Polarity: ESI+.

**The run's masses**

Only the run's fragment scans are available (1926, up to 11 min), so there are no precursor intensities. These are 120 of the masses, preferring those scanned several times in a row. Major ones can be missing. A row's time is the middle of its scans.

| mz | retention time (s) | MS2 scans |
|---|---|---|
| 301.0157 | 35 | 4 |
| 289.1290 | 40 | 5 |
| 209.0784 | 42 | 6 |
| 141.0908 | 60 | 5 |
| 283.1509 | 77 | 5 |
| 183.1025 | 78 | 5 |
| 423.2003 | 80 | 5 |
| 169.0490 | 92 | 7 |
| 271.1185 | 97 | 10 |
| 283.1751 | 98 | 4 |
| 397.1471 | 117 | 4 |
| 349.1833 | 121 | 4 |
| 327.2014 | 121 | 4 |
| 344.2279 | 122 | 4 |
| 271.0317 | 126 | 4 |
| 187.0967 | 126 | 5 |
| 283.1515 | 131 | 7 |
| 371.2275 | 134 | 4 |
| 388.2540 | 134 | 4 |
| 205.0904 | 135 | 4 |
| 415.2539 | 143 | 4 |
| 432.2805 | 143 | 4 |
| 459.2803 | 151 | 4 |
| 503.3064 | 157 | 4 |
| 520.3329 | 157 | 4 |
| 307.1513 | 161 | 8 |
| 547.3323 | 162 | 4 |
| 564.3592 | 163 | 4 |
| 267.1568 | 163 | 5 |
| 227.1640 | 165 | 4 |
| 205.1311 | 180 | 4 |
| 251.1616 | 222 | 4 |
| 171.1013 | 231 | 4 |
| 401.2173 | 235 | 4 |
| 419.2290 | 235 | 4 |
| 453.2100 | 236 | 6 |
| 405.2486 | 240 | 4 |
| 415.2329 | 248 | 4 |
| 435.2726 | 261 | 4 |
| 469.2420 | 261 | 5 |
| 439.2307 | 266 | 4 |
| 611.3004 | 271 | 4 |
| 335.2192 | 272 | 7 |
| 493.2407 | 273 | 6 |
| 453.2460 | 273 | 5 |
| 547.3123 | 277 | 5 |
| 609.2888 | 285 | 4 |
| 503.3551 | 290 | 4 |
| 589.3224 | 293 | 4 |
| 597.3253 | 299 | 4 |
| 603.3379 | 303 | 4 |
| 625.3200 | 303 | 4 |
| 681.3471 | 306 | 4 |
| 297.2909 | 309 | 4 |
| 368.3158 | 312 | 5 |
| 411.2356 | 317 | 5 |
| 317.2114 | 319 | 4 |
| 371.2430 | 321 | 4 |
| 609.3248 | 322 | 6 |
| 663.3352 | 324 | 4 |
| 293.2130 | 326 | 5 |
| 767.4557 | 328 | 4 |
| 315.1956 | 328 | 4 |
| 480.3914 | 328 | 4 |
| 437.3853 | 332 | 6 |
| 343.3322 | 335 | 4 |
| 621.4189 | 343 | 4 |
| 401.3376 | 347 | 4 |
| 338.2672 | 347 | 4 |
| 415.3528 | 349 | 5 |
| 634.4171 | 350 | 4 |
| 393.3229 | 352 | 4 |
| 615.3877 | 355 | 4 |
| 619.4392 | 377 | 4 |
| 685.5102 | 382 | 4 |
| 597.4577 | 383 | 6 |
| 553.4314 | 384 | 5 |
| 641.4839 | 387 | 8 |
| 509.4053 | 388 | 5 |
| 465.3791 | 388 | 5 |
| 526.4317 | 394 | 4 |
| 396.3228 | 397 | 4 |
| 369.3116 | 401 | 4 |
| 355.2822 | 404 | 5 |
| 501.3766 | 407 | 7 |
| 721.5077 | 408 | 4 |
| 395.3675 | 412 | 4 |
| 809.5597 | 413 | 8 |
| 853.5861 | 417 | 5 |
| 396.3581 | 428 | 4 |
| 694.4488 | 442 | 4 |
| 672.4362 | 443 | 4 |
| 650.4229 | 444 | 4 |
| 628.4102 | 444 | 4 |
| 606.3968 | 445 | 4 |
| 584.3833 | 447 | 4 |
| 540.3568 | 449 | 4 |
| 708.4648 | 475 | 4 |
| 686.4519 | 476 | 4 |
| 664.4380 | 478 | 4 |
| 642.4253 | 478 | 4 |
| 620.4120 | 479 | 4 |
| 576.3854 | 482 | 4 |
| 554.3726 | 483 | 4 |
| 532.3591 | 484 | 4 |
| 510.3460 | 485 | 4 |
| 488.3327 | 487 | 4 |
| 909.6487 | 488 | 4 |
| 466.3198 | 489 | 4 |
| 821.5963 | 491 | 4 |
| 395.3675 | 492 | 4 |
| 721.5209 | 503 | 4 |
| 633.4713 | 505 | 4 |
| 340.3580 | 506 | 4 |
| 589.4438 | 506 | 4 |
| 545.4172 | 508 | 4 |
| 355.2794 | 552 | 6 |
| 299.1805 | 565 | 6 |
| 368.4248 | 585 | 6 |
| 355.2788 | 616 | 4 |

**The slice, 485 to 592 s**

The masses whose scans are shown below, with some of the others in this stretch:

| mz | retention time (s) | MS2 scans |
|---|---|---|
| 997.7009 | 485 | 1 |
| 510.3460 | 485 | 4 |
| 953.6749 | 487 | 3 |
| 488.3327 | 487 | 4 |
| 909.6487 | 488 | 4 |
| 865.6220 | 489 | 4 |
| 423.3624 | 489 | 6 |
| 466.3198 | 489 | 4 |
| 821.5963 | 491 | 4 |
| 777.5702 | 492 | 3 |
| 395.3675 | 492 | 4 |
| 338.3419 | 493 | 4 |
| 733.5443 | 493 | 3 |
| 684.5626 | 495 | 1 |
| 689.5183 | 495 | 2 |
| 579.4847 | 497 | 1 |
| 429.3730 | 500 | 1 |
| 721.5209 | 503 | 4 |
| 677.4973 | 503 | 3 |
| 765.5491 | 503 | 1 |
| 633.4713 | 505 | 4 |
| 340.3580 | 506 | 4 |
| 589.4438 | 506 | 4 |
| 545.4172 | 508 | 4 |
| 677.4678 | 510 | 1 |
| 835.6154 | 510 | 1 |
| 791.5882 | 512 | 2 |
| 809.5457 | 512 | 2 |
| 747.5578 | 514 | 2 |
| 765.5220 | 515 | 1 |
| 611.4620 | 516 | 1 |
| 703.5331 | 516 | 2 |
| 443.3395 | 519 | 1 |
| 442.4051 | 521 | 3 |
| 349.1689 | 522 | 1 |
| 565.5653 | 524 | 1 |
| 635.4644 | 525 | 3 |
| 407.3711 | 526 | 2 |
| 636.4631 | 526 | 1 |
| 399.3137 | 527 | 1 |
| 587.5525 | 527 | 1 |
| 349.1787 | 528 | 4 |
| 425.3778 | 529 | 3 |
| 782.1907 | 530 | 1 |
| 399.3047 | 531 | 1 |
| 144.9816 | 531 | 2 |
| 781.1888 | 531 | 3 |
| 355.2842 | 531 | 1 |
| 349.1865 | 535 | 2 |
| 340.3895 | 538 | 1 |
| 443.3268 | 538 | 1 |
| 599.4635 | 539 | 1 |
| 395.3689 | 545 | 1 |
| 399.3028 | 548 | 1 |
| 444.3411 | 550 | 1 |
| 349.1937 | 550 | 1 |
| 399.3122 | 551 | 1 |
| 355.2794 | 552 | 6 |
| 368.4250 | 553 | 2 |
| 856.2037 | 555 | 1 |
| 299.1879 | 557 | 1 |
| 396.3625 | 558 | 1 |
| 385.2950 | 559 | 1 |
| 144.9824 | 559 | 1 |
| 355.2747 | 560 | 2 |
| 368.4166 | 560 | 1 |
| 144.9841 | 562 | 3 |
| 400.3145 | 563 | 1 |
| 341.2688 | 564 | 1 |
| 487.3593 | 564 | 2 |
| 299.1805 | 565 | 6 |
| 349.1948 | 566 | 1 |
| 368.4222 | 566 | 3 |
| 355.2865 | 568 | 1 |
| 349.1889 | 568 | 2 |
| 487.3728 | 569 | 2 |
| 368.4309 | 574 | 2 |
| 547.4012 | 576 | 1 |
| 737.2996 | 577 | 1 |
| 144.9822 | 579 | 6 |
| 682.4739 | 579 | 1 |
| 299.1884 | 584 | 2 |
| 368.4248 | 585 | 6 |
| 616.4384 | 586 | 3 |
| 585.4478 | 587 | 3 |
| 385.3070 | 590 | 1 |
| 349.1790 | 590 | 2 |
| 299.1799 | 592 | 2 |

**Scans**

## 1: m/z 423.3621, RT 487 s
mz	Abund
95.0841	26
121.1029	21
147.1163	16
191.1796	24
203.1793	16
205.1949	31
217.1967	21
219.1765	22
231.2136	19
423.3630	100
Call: The ion is C30H47O+. This scan alone may not settle the call.

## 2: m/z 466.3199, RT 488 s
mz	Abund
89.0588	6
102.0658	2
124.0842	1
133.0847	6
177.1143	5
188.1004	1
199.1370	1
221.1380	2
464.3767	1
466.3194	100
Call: Fragments with one fitting formula: 102.0658 C3H8N3O+, 89.0588 C4H9O2+.

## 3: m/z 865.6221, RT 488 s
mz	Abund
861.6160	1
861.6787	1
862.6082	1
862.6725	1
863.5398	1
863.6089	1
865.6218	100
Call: Ion formula probably C44H90NaO14+. This ion alone may not settle the call.

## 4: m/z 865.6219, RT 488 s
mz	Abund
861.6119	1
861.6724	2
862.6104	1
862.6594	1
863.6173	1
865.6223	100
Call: Ion formula probably C44H90NaO14+. This ion alone may not settle the call.

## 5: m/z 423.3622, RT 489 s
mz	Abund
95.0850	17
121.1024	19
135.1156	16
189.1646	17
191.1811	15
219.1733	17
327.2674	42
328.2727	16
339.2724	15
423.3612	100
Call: Ion C30H47O+, likely [M+H]+ of C30H46O; structure open. Estimated probability 0.83.
Peaks: m/z 95.0850 C7H11+ | m/z 135.1156 C10H15+ | m/z 219.1733 C15H23O+ | m/z 327.2674 C23H35O+ | m/z 423.3612 precursor

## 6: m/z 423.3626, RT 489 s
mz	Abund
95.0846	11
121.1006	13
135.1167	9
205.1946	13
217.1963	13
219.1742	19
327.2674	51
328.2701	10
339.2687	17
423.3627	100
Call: Ion C30H47O+, likely [M+H]+ of C30H46O; structure open. Estimated probability 0.85.
Peaks: m/z 95.0846 C7H11+ | m/z 121.1006 C9H13+ | m/z 135.1167 C10H15+ | m/z 205.1946 C15H25+ | m/z 219.1742 C15H23O+ | m/z 327.2674 C23H35O+ | m/z 339.2687 C24H35O+ | m/z 423.3627 precursor

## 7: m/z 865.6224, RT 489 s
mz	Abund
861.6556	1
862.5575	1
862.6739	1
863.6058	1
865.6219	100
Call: Ion formula probably C44H90NaO14+. This ion alone may not settle the call.

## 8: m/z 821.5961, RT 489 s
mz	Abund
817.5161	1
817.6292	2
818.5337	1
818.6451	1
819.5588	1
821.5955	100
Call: Ion formula probably C42H86NaO13+. This ion alone may not settle the call.

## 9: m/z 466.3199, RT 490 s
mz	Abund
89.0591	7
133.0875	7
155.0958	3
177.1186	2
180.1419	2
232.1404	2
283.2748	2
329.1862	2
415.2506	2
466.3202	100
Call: Fragments with one fitting formula: 89.0591 C4H9O2+.

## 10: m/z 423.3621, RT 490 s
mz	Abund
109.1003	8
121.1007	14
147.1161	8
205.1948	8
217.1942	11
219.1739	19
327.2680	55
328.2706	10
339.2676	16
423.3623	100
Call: Ion C30H47O+, likely [M+H]+ of C30H46O; structure open. Estimated probability 0.85.
Peaks: m/z 109.1003 C8H13+ | m/z 121.1007 C9H13+ | m/z 147.1161 C11H15+ | m/z 205.1948 C15H25+ | m/z 217.1942 C16H25+ | m/z 219.1739 C15H23O+ | m/z 327.2680 C23H35O+ | m/z 339.2676 C24H35O+ | m/z 423.3623 precursor

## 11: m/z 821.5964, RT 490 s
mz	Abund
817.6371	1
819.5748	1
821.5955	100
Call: Ion formula probably C42H86NaO13+. This ion alone may not settle the call.

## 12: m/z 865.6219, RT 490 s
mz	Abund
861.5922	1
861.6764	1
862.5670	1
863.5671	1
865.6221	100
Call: Ion formula probably C44H90NaO14+. This ion alone may not settle the call.

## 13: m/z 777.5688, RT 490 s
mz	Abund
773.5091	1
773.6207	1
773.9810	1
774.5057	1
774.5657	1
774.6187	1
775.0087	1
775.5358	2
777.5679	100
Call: Ion formula probably C40H82NaO12+. This ion alone may not settle the call.

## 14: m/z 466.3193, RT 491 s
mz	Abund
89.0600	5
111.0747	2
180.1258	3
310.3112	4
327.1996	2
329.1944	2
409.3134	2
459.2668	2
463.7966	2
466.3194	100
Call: Fragments with one fitting formula: 89.0600 C4H9O2+.

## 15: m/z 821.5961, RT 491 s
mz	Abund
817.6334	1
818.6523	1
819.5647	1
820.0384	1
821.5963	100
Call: Ion formula probably C42H86NaO13+. This ion alone may not settle the call.

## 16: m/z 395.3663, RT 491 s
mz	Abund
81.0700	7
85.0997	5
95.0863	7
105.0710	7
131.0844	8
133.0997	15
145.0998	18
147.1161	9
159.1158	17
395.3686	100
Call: Ion formula probably C29H47+. Estimated probability 0.86. Likely class: Steroids and steroid derivatives. This scan alone may not settle the call.
Ranked candidates: Ikshusterol, CCC(CCC(C)C1CCC2C3C(O)C=C4CC(O)CCC4(C)C3CCC12C)C(C)C as [M+H-2H2O]+ (0.15) | Stigmast-4-ene-3,6-diol, CCC(CCC(C)C1CCC2C3CC(O)C4=CC(O)CCC4(C)C3CCC12C)C(C)C as [M+H-2H2O]+ (0.04) | CCC(CCC(C)C1CCC2C3C=CC4=CC=CCC4(C)C3CCC12C)C(C)C as [M+H]+ (0.03) | none of these (0.78)
Peaks: m/z 81.0700 C6H9+ | m/z 131.0844 C10H11+ | m/z 145.0998 C11H13+ | m/z 147.1161 C11H15+ | m/z 159.1158 C12H15+

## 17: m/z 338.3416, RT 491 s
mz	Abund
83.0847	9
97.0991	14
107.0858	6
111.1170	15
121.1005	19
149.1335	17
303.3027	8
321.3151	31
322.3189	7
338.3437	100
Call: Neutral losses: NH3 to 321.3151, H2O + NH3 to 303.3027. Fragments with one fitting formula: 121.1005 C9H13+, 111.1170 C8H15+, 107.0858 C8H11+, 83.0847 C6H11+.

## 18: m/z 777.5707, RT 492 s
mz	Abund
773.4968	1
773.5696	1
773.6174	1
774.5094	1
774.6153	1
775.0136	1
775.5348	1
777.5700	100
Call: Ion formula probably C40H82NaO12+. This ion alone may not settle the call.

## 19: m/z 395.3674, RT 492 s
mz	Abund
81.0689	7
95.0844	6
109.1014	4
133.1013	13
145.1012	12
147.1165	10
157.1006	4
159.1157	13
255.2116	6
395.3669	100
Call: Ion formula probably C29H47+. Estimated probability 0.88. Likely class: Steroids and steroid derivatives.
Ranked candidates: Ikshusterol, CCC(CCC(C)C1CCC2C3C(O)C=C4CC(O)CCC4(C)C3CCC12C)C(C)C as [M+H-2H2O]+ (0.19) | Stigmast-4-ene-3,6-diol, CCC(CCC(C)C1CCC2C3CC(O)C4=CC(O)CCC4(C)C3CCC12C)C(C)C as [M+H-2H2O]+ (0.04) | CCC(CCC(C)C1CCC2C3C=CC4=CC=CCC4(C)C3CCC12C)C(C)C as [M+H]+ (0.04) | none of these (0.73)
Peaks: m/z 81.0689 C6H9+ | m/z 95.0844 C7H11+ | m/z 109.1014 C8H13+ | m/z 133.1013 C10H13+ | m/z 145.1012 C11H13+ | m/z 147.1165 C11H15+ | m/z 157.1006 C12H13+ | m/z 159.1157 C12H15+ | m/z 395.3669 precursor

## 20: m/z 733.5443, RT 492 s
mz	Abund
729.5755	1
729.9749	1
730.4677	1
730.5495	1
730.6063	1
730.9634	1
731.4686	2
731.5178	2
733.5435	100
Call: Ion formula probably C38H78NaO11+. This ion alone may not settle the call.

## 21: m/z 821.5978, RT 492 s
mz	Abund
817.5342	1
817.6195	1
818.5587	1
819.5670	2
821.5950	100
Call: Ion formula probably C42H86NaO13+. This ion alone may not settle the call.

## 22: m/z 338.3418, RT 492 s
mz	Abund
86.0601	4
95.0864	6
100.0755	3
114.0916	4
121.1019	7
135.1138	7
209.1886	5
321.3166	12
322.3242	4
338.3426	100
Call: The ion is C22H44NO+.

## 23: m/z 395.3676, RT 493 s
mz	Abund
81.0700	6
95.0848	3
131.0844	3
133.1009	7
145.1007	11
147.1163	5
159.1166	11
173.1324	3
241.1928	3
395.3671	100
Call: Ion formula probably C29H47+. Estimated probability 0.88. Likely class: Steroids and steroid derivatives.
Ranked candidates: Ikshusterol, CCC(CCC(C)C1CCC2C3C(O)C=C4CC(O)CCC4(C)C3CCC12C)C(C)C as [M+H-2H2O]+ (0.19) | Stigmast-4-ene-3,6-diol, CCC(CCC(C)C1CCC2C3CC(O)C4=CC(O)CCC4(C)C3CCC12C)C(C)C as [M+H-2H2O]+ (0.04) | CCC(CCC(C)C1CCC2C3C=CC4=CC=CCC4(C)C3CCC12C)C(C)C as [M+H]+ (0.04) | none of these (0.73)
Peaks: m/z 81.0700 C6H9+ | m/z 95.0848 C7H11+ | m/z 131.0844 C10H11+ | m/z 133.1009 C10H13+ | m/z 145.1007 C11H13+ | m/z 147.1163 C11H15+ | m/z 159.1166 C12H15+ | m/z 173.1324 C13H17+ | m/z 395.3671 precursor

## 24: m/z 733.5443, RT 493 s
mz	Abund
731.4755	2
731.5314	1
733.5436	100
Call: Ion formula probably C38H78NaO11+. This ion alone may not settle the call.

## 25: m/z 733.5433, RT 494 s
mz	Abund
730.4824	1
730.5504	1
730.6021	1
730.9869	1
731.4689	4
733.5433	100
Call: Ion formula probably C38H78NaO11+. This ion alone may not settle the call.

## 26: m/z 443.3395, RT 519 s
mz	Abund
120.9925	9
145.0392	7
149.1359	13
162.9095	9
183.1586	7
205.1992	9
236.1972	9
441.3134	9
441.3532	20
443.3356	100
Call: Unknown.

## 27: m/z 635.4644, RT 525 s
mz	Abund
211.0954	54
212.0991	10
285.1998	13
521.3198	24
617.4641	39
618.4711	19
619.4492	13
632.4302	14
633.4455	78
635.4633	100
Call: Ion formula probably C41H63O5+. This scan alone may not settle the call.

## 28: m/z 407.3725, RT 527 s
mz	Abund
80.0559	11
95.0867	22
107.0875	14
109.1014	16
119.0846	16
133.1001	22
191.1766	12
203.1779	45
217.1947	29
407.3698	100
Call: Fragments with one fitting formula: 119.0846 C9H11+, 109.1014 C8H13+.

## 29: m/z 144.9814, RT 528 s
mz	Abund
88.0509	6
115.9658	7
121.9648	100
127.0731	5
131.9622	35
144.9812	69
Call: Ion formula probably C2H7ClO3P+. Much of the strong signal is not assigned to this ion.

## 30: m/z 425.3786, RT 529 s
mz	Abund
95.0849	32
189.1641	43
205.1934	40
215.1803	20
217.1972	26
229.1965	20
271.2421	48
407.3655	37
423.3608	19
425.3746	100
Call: The ion is C30H49O+.

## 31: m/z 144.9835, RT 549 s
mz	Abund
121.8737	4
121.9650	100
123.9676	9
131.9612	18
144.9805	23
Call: Ion formula probably C5H2N2NaS+. This scan alone may not settle the call. Much of the strong signal is not assigned to this ion.

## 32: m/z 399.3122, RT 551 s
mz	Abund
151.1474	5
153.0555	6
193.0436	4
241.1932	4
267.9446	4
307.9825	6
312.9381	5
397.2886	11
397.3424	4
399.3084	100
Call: Fragments with one fitting formula: 151.1474 C11H19+.

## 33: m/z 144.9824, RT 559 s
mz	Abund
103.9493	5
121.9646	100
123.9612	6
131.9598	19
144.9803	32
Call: Likely inorganic or metal-containing ion. Estimated probability 0.80.

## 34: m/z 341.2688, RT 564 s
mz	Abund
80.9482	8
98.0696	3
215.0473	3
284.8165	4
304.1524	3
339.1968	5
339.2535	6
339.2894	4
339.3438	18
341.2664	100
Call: No annotation.

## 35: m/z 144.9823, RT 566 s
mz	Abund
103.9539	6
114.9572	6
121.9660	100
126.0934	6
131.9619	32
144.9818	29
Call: Probably not a sample metabolite as such: chromium adduct ion, CrC2H7NO3+. Estimated probability 0.86.

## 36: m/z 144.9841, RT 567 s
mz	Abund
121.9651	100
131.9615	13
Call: Likely inorganic or metal-containing ion. This scan alone may not settle the call. Estimated probability 0.72.

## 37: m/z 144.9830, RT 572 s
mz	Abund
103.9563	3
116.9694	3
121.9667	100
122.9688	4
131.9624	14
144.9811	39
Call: Likely inorganic or metal-containing ion. Estimated probability 0.80.

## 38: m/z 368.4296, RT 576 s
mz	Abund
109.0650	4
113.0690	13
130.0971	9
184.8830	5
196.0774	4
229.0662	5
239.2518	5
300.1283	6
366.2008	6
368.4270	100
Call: Fragments with one fitting formula: 130.0971 C5H12N3O+, 109.0650 C7H9O+.

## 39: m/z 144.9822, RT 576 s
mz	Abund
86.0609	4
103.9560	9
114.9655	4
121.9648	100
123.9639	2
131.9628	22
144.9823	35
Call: Likely inorganic or metal-containing ion. Estimated probability 0.80.

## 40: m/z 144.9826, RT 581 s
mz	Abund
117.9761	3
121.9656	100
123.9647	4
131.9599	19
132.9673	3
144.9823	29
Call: Likely inorganic or metal-containing ion. Estimated probability 0.80.

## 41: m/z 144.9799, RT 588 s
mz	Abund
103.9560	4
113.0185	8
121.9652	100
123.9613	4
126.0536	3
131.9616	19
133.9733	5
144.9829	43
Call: Likely inorganic or metal-containing ion. Estimated probability 0.80.

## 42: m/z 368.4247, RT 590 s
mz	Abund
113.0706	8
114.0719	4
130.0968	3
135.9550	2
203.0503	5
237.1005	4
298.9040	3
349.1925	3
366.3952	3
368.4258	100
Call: Fragments with one fitting formula: 130.0968 C5H12N3O+, 113.0706 C5H9N2O+.

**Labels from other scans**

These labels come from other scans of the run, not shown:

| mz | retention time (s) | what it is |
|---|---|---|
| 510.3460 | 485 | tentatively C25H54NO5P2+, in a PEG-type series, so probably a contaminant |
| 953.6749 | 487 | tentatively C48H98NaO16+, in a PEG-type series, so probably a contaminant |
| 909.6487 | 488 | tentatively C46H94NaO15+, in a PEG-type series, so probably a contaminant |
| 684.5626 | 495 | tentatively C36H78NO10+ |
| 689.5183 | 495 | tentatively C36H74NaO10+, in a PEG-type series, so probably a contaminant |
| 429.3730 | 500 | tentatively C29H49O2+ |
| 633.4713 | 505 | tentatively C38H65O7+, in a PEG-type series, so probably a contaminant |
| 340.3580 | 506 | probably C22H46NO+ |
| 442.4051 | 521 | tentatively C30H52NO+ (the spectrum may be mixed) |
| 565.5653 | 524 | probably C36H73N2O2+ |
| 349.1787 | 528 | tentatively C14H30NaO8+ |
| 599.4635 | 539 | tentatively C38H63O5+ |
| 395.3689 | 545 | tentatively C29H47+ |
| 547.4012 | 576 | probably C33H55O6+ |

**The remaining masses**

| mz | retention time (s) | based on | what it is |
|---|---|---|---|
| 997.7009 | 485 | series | probably a PEG-type polymer or detergent, one of a series 44.026 Da apart in neutral mass |
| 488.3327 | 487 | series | probably a PEG-type polymer or detergent, one of a series 44.026 Da apart in neutral mass |
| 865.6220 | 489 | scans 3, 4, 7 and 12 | tentatively C44H90NaO14+, in a PEG-type series, so probably a contaminant |
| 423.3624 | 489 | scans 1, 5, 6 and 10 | probably C30H46O [M+H]+ |
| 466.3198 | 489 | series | probably a PEG-type polymer or detergent, one of a series 44.026 Da apart in neutral mass |
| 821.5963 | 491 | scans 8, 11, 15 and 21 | tentatively C42H86NaO13+, in a PEG-type series, so probably a contaminant |
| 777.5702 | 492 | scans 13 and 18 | tentatively C40H82NaO12+, in a PEG-type series, so probably a contaminant |
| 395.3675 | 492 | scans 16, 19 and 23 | tentatively C29H47+ |
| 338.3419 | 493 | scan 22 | probably C22H44NO+ |
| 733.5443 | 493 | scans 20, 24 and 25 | tentatively C38H78NaO11+, in a PEG-type series, so probably a contaminant |
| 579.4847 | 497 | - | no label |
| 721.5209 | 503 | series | probably a PEG-type polymer or detergent, one of a series 44.026 Da apart in neutral mass |
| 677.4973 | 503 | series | probably a PEG-type polymer or detergent, one of a series 44.026 Da apart in neutral mass |
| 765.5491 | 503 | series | probably a PEG-type polymer or detergent, one of a series 44.026 Da apart in neutral mass |
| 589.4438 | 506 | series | probably a PEG-type polymer or detergent, one of a series 44.026 Da apart in neutral mass |
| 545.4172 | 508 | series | probably a PEG-type polymer or detergent, one of a series 44.026 Da apart in neutral mass |
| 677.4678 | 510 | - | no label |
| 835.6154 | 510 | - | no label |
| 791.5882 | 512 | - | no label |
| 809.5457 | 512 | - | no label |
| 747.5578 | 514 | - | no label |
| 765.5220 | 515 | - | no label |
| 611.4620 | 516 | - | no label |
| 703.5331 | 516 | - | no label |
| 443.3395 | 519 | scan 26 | no label |
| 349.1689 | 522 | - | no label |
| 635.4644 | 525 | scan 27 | tentatively C41H63O5+ |
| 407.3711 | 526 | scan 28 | no label |
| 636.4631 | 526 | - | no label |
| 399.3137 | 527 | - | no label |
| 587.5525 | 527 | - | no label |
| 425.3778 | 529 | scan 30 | probably C30H49O+ |
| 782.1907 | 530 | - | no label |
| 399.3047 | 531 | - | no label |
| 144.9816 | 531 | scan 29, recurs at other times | tentatively C2H7ClO3P+ (the spectrum may be mixed) (perhaps background, or a peak's tail) |
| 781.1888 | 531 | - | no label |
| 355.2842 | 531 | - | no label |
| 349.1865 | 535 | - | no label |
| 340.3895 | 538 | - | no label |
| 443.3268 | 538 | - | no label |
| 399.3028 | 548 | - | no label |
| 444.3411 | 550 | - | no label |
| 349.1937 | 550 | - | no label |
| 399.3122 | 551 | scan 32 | no label |
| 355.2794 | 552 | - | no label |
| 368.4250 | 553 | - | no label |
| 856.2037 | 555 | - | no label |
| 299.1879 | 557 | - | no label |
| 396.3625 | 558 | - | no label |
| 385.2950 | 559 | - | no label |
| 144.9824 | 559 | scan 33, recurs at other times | probably an inorganic or metal-containing ion (perhaps background, or a peak's tail) |
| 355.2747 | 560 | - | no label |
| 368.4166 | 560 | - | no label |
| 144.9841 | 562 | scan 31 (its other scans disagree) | tentatively C5H2N2NaS+ (the spectrum may be mixed) |
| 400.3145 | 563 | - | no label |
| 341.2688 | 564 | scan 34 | no label |
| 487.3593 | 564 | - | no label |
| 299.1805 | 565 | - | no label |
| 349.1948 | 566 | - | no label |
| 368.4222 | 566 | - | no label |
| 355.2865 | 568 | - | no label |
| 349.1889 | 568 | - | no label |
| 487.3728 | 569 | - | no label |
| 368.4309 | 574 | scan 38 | no label |
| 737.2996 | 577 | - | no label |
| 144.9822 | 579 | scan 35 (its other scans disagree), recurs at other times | probably a chromium adduct ion (perhaps background, or a peak's tail) |
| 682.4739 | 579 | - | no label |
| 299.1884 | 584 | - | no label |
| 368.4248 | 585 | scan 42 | no label |
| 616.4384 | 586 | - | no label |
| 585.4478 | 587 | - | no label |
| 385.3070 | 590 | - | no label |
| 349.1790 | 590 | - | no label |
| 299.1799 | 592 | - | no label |